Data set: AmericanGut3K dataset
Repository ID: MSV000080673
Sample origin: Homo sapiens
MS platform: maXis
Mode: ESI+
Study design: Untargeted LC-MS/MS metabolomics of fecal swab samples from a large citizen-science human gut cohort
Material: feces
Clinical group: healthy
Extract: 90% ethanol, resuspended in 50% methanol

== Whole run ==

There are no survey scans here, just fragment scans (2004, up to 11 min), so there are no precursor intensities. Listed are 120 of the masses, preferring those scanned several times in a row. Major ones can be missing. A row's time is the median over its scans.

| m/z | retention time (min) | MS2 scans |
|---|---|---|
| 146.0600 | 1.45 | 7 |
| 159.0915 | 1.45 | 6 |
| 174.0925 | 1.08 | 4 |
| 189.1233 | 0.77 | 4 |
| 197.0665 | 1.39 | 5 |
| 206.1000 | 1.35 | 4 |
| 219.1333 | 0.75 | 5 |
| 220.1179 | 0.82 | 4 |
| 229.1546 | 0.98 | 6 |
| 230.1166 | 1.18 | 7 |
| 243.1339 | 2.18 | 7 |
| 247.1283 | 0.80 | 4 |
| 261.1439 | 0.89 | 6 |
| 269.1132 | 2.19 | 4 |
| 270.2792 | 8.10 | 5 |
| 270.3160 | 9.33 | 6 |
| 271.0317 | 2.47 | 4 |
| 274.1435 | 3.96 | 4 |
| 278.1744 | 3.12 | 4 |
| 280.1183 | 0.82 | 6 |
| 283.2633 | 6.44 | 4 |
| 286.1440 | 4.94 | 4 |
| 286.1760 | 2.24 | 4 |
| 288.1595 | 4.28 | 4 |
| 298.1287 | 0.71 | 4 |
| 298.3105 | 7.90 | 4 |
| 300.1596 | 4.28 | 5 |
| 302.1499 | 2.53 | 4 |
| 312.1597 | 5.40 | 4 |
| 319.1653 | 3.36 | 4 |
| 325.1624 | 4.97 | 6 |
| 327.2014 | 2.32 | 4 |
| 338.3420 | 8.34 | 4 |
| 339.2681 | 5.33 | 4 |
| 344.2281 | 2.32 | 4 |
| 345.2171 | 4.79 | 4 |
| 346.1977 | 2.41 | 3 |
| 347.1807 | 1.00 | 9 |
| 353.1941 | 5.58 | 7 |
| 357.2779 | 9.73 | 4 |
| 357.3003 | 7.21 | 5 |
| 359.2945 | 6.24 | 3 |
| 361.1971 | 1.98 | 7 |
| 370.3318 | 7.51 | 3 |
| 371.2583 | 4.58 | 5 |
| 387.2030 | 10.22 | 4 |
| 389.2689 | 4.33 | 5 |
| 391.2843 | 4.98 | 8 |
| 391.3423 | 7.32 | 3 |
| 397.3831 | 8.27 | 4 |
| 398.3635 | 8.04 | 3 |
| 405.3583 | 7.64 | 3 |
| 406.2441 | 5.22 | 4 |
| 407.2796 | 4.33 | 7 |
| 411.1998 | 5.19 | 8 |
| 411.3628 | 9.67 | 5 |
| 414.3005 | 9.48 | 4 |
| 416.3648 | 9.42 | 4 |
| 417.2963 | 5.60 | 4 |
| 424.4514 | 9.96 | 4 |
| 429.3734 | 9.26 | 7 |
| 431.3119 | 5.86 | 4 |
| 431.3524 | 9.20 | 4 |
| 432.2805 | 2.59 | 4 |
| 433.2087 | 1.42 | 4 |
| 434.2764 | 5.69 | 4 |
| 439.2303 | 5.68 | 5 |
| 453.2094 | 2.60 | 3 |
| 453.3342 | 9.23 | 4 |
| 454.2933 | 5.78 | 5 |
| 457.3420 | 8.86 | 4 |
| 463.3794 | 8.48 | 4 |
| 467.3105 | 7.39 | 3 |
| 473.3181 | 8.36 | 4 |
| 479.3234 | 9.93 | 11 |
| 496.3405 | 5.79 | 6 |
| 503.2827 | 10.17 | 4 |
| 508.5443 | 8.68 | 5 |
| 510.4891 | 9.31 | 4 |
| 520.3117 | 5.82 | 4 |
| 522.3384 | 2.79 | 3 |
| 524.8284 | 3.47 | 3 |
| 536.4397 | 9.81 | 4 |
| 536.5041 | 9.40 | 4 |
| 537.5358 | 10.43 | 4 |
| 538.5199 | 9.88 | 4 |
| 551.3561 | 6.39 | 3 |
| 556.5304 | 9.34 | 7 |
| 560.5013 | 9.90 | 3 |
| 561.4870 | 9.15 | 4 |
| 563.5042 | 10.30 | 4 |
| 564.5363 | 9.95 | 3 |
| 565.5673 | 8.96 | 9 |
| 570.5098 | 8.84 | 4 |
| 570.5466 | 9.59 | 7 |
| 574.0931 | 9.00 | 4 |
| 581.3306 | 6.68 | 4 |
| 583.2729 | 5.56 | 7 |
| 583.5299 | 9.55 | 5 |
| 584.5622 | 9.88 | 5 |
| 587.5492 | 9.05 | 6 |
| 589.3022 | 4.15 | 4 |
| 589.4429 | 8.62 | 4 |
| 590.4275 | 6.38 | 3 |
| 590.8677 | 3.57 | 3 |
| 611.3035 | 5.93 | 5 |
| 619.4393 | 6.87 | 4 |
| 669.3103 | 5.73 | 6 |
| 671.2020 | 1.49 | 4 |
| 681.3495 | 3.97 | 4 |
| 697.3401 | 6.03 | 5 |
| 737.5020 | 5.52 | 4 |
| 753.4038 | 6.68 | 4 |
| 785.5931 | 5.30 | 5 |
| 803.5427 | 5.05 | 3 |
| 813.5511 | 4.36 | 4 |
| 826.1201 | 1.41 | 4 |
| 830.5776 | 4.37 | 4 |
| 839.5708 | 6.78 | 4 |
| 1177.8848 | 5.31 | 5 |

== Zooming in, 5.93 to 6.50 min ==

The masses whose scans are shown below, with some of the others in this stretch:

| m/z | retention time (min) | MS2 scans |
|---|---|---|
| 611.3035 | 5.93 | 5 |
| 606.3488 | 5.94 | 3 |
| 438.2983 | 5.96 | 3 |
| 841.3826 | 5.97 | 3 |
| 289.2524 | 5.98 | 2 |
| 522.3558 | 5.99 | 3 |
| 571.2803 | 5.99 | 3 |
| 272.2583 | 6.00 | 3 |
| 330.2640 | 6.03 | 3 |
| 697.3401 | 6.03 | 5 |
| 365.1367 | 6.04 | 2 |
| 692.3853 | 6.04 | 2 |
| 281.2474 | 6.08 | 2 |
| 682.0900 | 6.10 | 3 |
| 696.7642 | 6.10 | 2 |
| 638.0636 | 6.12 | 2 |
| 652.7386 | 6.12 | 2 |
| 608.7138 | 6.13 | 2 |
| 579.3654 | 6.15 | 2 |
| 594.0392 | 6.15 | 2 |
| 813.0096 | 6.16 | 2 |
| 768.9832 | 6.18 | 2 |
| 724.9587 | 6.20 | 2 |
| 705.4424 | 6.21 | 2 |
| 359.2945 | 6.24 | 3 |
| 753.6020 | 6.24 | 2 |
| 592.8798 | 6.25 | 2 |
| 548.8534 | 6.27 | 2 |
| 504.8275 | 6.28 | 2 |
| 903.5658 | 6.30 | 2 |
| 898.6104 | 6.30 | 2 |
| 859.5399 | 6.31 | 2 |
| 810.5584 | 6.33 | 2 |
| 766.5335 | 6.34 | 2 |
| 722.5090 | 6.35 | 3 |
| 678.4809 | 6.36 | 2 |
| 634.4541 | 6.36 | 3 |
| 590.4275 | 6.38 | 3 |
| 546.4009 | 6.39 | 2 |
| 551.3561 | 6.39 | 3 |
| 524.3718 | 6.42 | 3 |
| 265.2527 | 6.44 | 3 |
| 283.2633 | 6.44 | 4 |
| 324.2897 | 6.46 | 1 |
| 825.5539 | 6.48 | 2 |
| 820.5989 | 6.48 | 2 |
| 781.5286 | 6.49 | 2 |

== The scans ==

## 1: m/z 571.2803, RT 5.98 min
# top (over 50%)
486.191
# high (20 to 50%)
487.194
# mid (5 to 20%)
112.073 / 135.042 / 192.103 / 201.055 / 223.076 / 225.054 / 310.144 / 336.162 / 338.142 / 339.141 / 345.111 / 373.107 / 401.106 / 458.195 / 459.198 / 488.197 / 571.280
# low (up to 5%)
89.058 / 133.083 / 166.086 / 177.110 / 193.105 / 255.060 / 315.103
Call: [M+H]+ of C34H38N2O6; a weak lead is O=C(C1C=CC(c2ccc3c(c2)OCO3)C(C=Cc2ccc3c(c2)OCO3)C1C(=O)N1CCCCC1)N1CCCCC1 or something close to it.
Peak formulas, by exact mass: 571.280 C34H39N2O6+ precursor; 486.191 C29H28NO6+ (C5H11N lost); 458.195 C28H28NO5+; 373.107 C23H17O5+; 345.111 C22H17O4+; 310.144 C22H18N2+•; 255.060 C10H11N2O6+; 225.054 C14H9O3+; 201.055 C12H9O3+; 166.086 C9H12NO2+
Candidates for C34H38N2O6 [M+H]+, with the chance of each: O=C(C1C=CC(c2ccc3c(c2)OCO3)C(C=Cc2ccc3c(c2)OCO3)C1C(=O)N1CCCCC1)N1CCCCC1 (0.29); O=C(C1C=CC(c2ccc3c(c2)OCO3)C(C(=O)N2CCCCC2)C1C=Cc1ccc2c(c1)OCO2)N1CCCCC1 (0.13); Pipercyclobutanamide A(rel), O=C(C=CC1C(C=Cc2ccc3c(c2)OCO3)C(C(=O)N2CCCCC2)C1c1ccc2c(c1)OCO2)N1CCCCC1 (0.05); O=C(C=CC1C(c2ccc3c(c2)OCO3)C=CC(C(=O)N2CCCCC2)C1c1ccc2c(c1)OCO2)N1CCCCC1 (0.05); O=C(C1C(C=Cc2ccc3c(c2)OCO3)C(C=Cc2ccc3c(c2)OCO3)C1C(=O)N1CCCCC1)N1CCCCC1 (0.03); none of these (0.45)

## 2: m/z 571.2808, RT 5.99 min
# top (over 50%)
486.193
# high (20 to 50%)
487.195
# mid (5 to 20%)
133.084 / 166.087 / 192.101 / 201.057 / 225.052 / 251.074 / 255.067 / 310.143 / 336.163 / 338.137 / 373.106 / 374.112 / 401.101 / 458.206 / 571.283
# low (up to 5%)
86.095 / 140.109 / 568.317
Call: Ion formula C34H39N2O6+; adduct and structure open.

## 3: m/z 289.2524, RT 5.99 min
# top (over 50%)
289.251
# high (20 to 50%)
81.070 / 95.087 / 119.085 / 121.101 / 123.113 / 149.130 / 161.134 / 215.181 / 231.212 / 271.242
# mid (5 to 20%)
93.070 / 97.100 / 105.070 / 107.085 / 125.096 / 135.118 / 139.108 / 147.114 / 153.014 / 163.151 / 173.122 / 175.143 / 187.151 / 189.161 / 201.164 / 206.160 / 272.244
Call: Ion formula C20H33O+; adduct and structure open.

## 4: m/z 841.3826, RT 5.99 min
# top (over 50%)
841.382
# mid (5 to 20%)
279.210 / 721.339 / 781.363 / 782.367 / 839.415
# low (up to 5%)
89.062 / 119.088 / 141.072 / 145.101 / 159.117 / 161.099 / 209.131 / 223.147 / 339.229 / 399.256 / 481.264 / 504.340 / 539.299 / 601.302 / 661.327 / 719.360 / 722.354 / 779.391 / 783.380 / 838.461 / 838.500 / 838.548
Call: Ion formula probably C41H54N8NaO10+. This scan alone may not settle the call.
Peak formulas, by exact mass: 841.382 C41H54N8NaO10+ precursor; 782.367 C39H51N8NaO8+•; 781.363 C39H50N8NaO8+ (C2H4O2 lost); 279.210 C21H27+; 223.147 C17H19+; 159.117 C12H15+; 145.101 C11H13+

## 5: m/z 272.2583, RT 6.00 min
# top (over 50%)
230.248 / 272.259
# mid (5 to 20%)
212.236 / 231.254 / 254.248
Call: Ion formula C16H34NO2+; adduct and structure open. This scan alone may not settle the call.
Peak formulas, by exact mass: 272.259 C16H34NO2+ precursor; 230.248 C14H32NO+ (C2H2O lost); 212.236 C14H30N+ (C2H4O2 lost)

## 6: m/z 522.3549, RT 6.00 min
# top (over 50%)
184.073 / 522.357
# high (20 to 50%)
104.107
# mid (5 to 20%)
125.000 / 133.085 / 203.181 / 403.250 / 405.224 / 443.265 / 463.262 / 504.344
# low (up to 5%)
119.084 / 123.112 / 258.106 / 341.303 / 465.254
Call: Level 3: LPC 18:1 | C26H52NO7P | [M+H]+.
Peak formulas, by exact mass: 522.357 C26H53NO7P+ precursor; 504.344 C26H51NO6P+ (H2O lost); 341.303 C21H41O3+; 184.073 C5H15NO4P+; 125.000 C2H6O4P+; 104.107 C5H14NO+

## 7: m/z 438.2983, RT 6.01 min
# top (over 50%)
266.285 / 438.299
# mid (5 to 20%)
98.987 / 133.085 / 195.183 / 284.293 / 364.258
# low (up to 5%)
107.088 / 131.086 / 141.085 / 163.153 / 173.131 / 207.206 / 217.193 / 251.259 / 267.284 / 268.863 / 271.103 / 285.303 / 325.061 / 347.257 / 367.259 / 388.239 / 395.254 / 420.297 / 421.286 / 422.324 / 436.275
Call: Ion formula C21H45NO6P+; adduct and structure open.

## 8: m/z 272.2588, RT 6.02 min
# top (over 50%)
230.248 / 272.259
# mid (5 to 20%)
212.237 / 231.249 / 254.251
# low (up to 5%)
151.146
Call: Ion formula C16H34NO2+; adduct and structure open. This scan alone may not settle the call.
Peak formulas, by exact mass: 272.259 C16H34NO2+ precursor; 230.248 C14H32NO+ (C2H2O lost); 212.237 C14H30N+ (C2H4O2 lost)
Candidates for C16H30O2 [M+NH4]+, with the chance of each: Dodecyl methacrylate, C=C(C)C(=O)OCCCCCCCCCCCC (0.16); none of these (0.84)

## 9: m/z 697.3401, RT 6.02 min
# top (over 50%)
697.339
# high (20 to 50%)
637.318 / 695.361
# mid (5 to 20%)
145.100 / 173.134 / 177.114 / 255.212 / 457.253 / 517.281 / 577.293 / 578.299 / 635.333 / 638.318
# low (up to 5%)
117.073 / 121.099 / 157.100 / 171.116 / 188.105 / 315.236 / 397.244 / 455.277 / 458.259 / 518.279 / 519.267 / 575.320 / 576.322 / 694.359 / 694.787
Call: Ion formula probably C33H54NaO14+. This scan alone may not settle the call.

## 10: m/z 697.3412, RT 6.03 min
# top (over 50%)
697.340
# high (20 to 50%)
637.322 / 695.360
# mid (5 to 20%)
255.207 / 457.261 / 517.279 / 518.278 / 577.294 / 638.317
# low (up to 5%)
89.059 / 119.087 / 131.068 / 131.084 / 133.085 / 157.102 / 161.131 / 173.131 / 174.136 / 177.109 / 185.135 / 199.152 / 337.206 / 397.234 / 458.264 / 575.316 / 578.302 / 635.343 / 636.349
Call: Ion formula probably C33H54NaO14+. This scan alone may not settle the call.

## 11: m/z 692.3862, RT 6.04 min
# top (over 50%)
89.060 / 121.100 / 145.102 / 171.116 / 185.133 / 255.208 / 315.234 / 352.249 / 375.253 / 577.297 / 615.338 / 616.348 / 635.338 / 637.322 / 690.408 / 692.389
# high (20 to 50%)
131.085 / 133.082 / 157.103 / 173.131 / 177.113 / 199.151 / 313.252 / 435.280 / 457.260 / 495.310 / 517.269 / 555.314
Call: Small ions: 171.116 C13H15+, 131.085 C10H11+, 121.100 C9H13+, 89.060 C4H9O2+. Commonly read as 89.060 (polyethylene glycol unit), though other structures fit.

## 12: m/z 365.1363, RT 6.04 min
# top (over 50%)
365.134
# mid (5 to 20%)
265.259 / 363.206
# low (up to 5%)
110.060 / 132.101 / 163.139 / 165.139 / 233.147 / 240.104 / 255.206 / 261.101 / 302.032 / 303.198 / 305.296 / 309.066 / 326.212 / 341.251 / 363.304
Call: Ion formula C20H22NaO5+; adduct and structure open. Another ion of the same compound would help confirm this.

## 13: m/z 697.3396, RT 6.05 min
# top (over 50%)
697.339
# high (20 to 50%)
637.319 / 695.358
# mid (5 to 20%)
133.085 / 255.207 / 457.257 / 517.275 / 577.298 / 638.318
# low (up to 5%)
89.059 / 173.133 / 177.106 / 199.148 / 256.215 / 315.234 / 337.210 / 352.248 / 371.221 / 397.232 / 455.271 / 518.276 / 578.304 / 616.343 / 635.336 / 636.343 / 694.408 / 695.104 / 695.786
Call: Ion formula probably C33H54NaO14+. This scan alone may not settle the call.
Peak formulas, by exact mass: 697.339 C33H54NaO14+ precursor; 635.336 C32H52NaO11+ (CH2O3 lost); 578.304 C29H47NaO10+•; 517.275 C27H42NaO8+; 371.221 C23H31O4+; 199.148 C15H19+; 173.133 C13H17+; 133.085 C6H13O3+; 89.059 C4H9O2+

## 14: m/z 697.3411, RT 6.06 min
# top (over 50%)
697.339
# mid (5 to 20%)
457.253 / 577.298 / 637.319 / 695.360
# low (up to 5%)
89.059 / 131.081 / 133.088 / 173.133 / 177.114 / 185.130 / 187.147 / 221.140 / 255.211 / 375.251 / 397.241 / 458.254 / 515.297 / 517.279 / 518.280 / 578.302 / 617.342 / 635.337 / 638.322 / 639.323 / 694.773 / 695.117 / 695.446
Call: Ion formula probably C33H54NaO14+. This scan alone may not settle the call.

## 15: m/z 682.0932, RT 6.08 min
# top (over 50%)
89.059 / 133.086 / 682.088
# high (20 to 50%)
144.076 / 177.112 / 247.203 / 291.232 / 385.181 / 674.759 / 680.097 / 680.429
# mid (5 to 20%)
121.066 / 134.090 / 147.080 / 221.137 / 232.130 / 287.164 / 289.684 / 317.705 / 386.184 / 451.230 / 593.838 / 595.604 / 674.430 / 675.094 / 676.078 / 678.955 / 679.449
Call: Small ions: 144.076 C5H10N3O2+, 89.059 C4H9O2+. Commonly read as 89.059 (polyethylene glycol unit), though other structures fit.

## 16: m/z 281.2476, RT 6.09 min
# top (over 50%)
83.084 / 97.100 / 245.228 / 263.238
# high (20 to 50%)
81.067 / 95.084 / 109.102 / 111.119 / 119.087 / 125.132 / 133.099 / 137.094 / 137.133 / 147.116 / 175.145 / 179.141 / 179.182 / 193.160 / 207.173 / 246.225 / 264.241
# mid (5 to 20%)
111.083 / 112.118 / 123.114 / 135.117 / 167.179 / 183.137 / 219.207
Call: Ion formula C18H33O2+; adduct and structure open. This scan alone may not settle the call.

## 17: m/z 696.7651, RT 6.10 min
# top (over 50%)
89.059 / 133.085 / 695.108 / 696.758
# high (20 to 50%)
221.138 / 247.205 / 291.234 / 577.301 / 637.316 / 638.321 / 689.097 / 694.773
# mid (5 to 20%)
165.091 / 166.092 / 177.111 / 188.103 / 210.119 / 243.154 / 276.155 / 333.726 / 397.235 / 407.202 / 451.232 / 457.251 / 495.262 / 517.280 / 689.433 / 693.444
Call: Small ions: 165.091 C10H13O2+, 89.059 C4H9O2+. Commonly read as 89.059 (polyethylene glycol unit), though other structures fit.

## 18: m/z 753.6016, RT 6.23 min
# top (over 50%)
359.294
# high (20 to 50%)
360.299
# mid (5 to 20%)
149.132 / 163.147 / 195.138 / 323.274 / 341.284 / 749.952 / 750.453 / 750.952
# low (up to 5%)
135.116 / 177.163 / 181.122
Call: Ion formula C48H81O6+; adduct and structure open. Class: Steroids and steroid derivatives.
Peak formulas, by exact mass: 359.294 C24H39O2+; 341.284 C24H37O+; 195.138 C12H19O2+; 181.122 C11H17O2+; 177.163 C13H21+; 163.147 C12H19+; 149.132 C11H17+; 135.116 C10H15+

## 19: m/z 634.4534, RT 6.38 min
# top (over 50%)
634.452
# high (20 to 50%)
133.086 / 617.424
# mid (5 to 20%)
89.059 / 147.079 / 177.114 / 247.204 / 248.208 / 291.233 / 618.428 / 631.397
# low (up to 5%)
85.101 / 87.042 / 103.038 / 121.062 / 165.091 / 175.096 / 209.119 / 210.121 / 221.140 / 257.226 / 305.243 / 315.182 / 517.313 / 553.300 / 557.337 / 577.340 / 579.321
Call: Ion formula C33H64NO10+; adduct and structure open.
Peak formulas, by exact mass: 634.452 C33H64NO10+ precursor; 617.424 C33H61O10+ (NH3 lost); 257.226 C19H29+; 247.204 C17H27O+; 221.140 C13H19NO2+•; 209.119 C15H15N+•; 177.114 C11H15NO+•; 175.096 C8H15O4+; 165.091 C10H13O2+; 147.079 C10H11O+; 133.086 C6H13O3+; 103.038 C4H7O3+; 89.059 C4H9O2+; 85.101 C6H13+

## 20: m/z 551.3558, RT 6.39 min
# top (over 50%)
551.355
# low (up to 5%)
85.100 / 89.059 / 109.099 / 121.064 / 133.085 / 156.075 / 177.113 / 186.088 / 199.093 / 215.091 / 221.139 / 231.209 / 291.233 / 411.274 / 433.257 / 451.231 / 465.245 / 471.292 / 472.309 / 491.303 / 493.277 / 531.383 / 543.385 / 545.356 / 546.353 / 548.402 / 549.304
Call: Ion C29H52NaO8+, likely [M+Na]+ of C29H52O8; structure open. Another ion of the same compound would help confirm this.
Peak formulas, by exact mass: 551.355 C29H52NaO8+ precursor; 493.277 C25H42NaO8+ (C4H10 lost); 465.245 C23H38NaO8+ (C6H14 lost); 411.274 C23H39O6+; 215.091 C10H15O5+; 199.093 C8H16NaO4+; 121.064 C8H9O+

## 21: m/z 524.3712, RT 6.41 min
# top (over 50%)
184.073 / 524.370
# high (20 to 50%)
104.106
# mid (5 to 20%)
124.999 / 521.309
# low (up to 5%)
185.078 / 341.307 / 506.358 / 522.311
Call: lysophosphatidylcholine; LPC 18:0; C26H54NO7P; [M+H]+.
Peak formulas, by exact mass: 524.370 C26H55NO7P+ precursor; 506.358 C26H53NO6P+ (H2O lost); 184.073 C5H15NO4P+; 124.999 C2H6O4P+; 104.106 C5H14NO+

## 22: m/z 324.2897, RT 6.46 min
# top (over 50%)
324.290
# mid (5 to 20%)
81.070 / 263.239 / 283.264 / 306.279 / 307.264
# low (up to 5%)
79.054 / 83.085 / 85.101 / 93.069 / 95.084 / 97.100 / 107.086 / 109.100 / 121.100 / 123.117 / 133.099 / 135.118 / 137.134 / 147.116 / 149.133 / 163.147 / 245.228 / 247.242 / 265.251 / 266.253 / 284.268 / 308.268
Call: Ion formula C20H38NO2+; adduct and structure open.
Peak formulas, by exact mass: 324.290 C20H38NO2+ precursor; 306.279 C20H36NO+ (H2O lost); 265.251 C18H33O+ (C2H5NO lost); 247.242 C18H31+ (C2H7NO2 lost); 163.147 C12H19+; 147.116 C11H15+; 123.117 C9H15+; 109.100 C8H13+; 107.086 C8H11+; 97.100 C7H13+; 95.084 C7H11+; 93.069 C7H9+; 85.101 C6H13+; 83.085 C6H11+; 81.070 C6H9+; 79.054 C6H7+

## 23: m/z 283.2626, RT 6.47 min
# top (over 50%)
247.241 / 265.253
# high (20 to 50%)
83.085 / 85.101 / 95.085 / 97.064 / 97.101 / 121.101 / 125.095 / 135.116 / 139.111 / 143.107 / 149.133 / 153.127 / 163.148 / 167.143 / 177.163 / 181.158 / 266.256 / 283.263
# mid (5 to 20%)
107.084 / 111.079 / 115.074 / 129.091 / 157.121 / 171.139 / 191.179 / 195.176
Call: Ion formula C18H35O2+; adduct and structure open.
Peak formulas, by exact mass: 283.263 C18H35O2+ precursor; 265.253 C18H33O+ (H2O lost); 247.241 C18H31+ (2 H2O lost); 181.158 C12H21O+; 167.143 C11H19O+; 153.127 C10H17O+; 149.133 C11H17+; 143.107 C8H15O2+; 139.111 C9H15O+; 135.116 C10H15+; 129.091 C7H13O2+; 125.095 C8H13O+; 121.101 C9H13+; 115.074 C6H11O2+; 111.079 C7H11O+; 107.084 C8H11+; 97.101 C7H13+; 97.064 C6H9O+; 95.085 C7H11+; 85.101 C6H13+; 83.085 C6H11+

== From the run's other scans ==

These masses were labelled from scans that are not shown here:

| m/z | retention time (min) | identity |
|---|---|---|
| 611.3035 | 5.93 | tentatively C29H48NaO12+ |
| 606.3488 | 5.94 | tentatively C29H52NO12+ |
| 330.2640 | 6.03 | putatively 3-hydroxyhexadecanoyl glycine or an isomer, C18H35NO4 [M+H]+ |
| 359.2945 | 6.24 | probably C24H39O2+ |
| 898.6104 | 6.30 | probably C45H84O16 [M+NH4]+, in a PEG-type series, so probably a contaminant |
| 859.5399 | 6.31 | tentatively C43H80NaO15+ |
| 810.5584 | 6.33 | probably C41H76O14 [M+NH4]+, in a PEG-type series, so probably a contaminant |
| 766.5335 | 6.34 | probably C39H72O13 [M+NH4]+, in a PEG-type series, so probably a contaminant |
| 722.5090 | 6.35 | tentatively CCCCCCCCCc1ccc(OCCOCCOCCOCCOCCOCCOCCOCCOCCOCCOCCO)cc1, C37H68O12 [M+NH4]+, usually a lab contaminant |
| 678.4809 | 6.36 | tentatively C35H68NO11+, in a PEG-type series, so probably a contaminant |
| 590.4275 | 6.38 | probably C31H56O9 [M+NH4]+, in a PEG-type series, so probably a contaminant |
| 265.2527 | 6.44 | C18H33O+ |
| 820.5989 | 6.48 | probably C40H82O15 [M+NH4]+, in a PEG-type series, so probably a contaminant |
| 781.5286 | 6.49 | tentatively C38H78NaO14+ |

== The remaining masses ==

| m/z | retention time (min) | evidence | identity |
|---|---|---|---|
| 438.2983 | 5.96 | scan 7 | probably C21H45NO6P+ |
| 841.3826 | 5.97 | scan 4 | tentatively C41H54N8NaO10+ |
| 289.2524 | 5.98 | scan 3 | probably C20H33O+ |
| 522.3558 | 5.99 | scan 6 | LPC 18:1, C26H52NO7P [M+H]+ |
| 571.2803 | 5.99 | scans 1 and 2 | tentatively O=C(C1C=CC(c2ccc3c(c2)OCO3)C(C=Cc2ccc3c(c2)OCO3)C1C(=O)N1CCCCC1)N1CCCCC1 or an isomer, C34H38N2O6 [M+H]+ |
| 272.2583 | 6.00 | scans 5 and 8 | probably C16H34NO2+ |
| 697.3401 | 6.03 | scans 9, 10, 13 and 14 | tentatively C33H54NaO14+ |
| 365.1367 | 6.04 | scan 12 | probably C20H22NaO5+ |
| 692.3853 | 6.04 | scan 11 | unlabelled |
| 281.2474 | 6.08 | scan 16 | probably C18H33O2+ |
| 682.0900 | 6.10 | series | likely an ethoxylated polymer, one of a series with steps of C2H4O |
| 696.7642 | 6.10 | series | likely an ethoxylated polymer, one of a series with steps of C2H4O |
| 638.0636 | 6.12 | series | likely an ethoxylated polymer, one of a series with steps of C2H4O |
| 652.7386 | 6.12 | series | likely an ethoxylated polymer, one of a series with steps of C2H4O |
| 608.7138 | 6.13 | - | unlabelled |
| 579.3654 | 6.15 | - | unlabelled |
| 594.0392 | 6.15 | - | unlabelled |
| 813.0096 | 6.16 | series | likely an ethoxylated polymer, one of a series with steps of C2H4O |
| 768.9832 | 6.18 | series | likely an ethoxylated polymer, one of a series with steps of C2H4O |
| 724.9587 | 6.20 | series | likely an ethoxylated polymer, one of a series with steps of C2H4O |
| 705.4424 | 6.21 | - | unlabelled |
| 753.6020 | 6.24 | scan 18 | C48H81O6+ |
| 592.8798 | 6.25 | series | likely an ethoxylated polymer, one of a series with steps of C2H4O |
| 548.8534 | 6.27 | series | likely an ethoxylated polymer, one of a series with steps of C2H4O |
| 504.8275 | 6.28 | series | likely an ethoxylated polymer, one of a series with steps of C2H4O |
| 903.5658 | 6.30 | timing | probably [M+Na]+ of the molecule that gives 898.6104 (C45H84O16), in a PEG-type series, so probably a contaminant |
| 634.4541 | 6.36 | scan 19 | C33H64NO10+, in a PEG-type series, so probably a contaminant |
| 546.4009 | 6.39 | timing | probably [M+NH4]+ of the molecule that gives 551.3561 (C29H52O8) |
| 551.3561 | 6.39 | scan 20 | probably C29H52O8 [M+Na]+ |
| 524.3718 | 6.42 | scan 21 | LPC 18:0, C26H54NO7P [M+H]+ |
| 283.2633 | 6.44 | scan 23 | C18H35O2+ |
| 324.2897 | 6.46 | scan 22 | C20H38NO2+ |
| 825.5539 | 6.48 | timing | probably [M+Na]+ of the molecule that gives 820.5989 (C40H82O15), in a PEG-type series, so probably a contaminant |

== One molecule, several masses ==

- At 6.30 min, 2 masses probably come from one molecule, C45H84O16, in a PEG-type series, so probably a contaminant: 898.6104 [M+NH4]+ and 903.5658 [M+Na]+.
- At 6.39 min, 2 masses probably come from one molecule, C29H52O8: 551.3561 [M+Na]+ and 546.4009 [M+NH4]+.
- At 6.48 min, 2 masses probably come from one molecule, C40H82O15, in a PEG-type series, so probably a contaminant: 820.5989 [M+NH4]+ and 825.5539 [M+Na]+.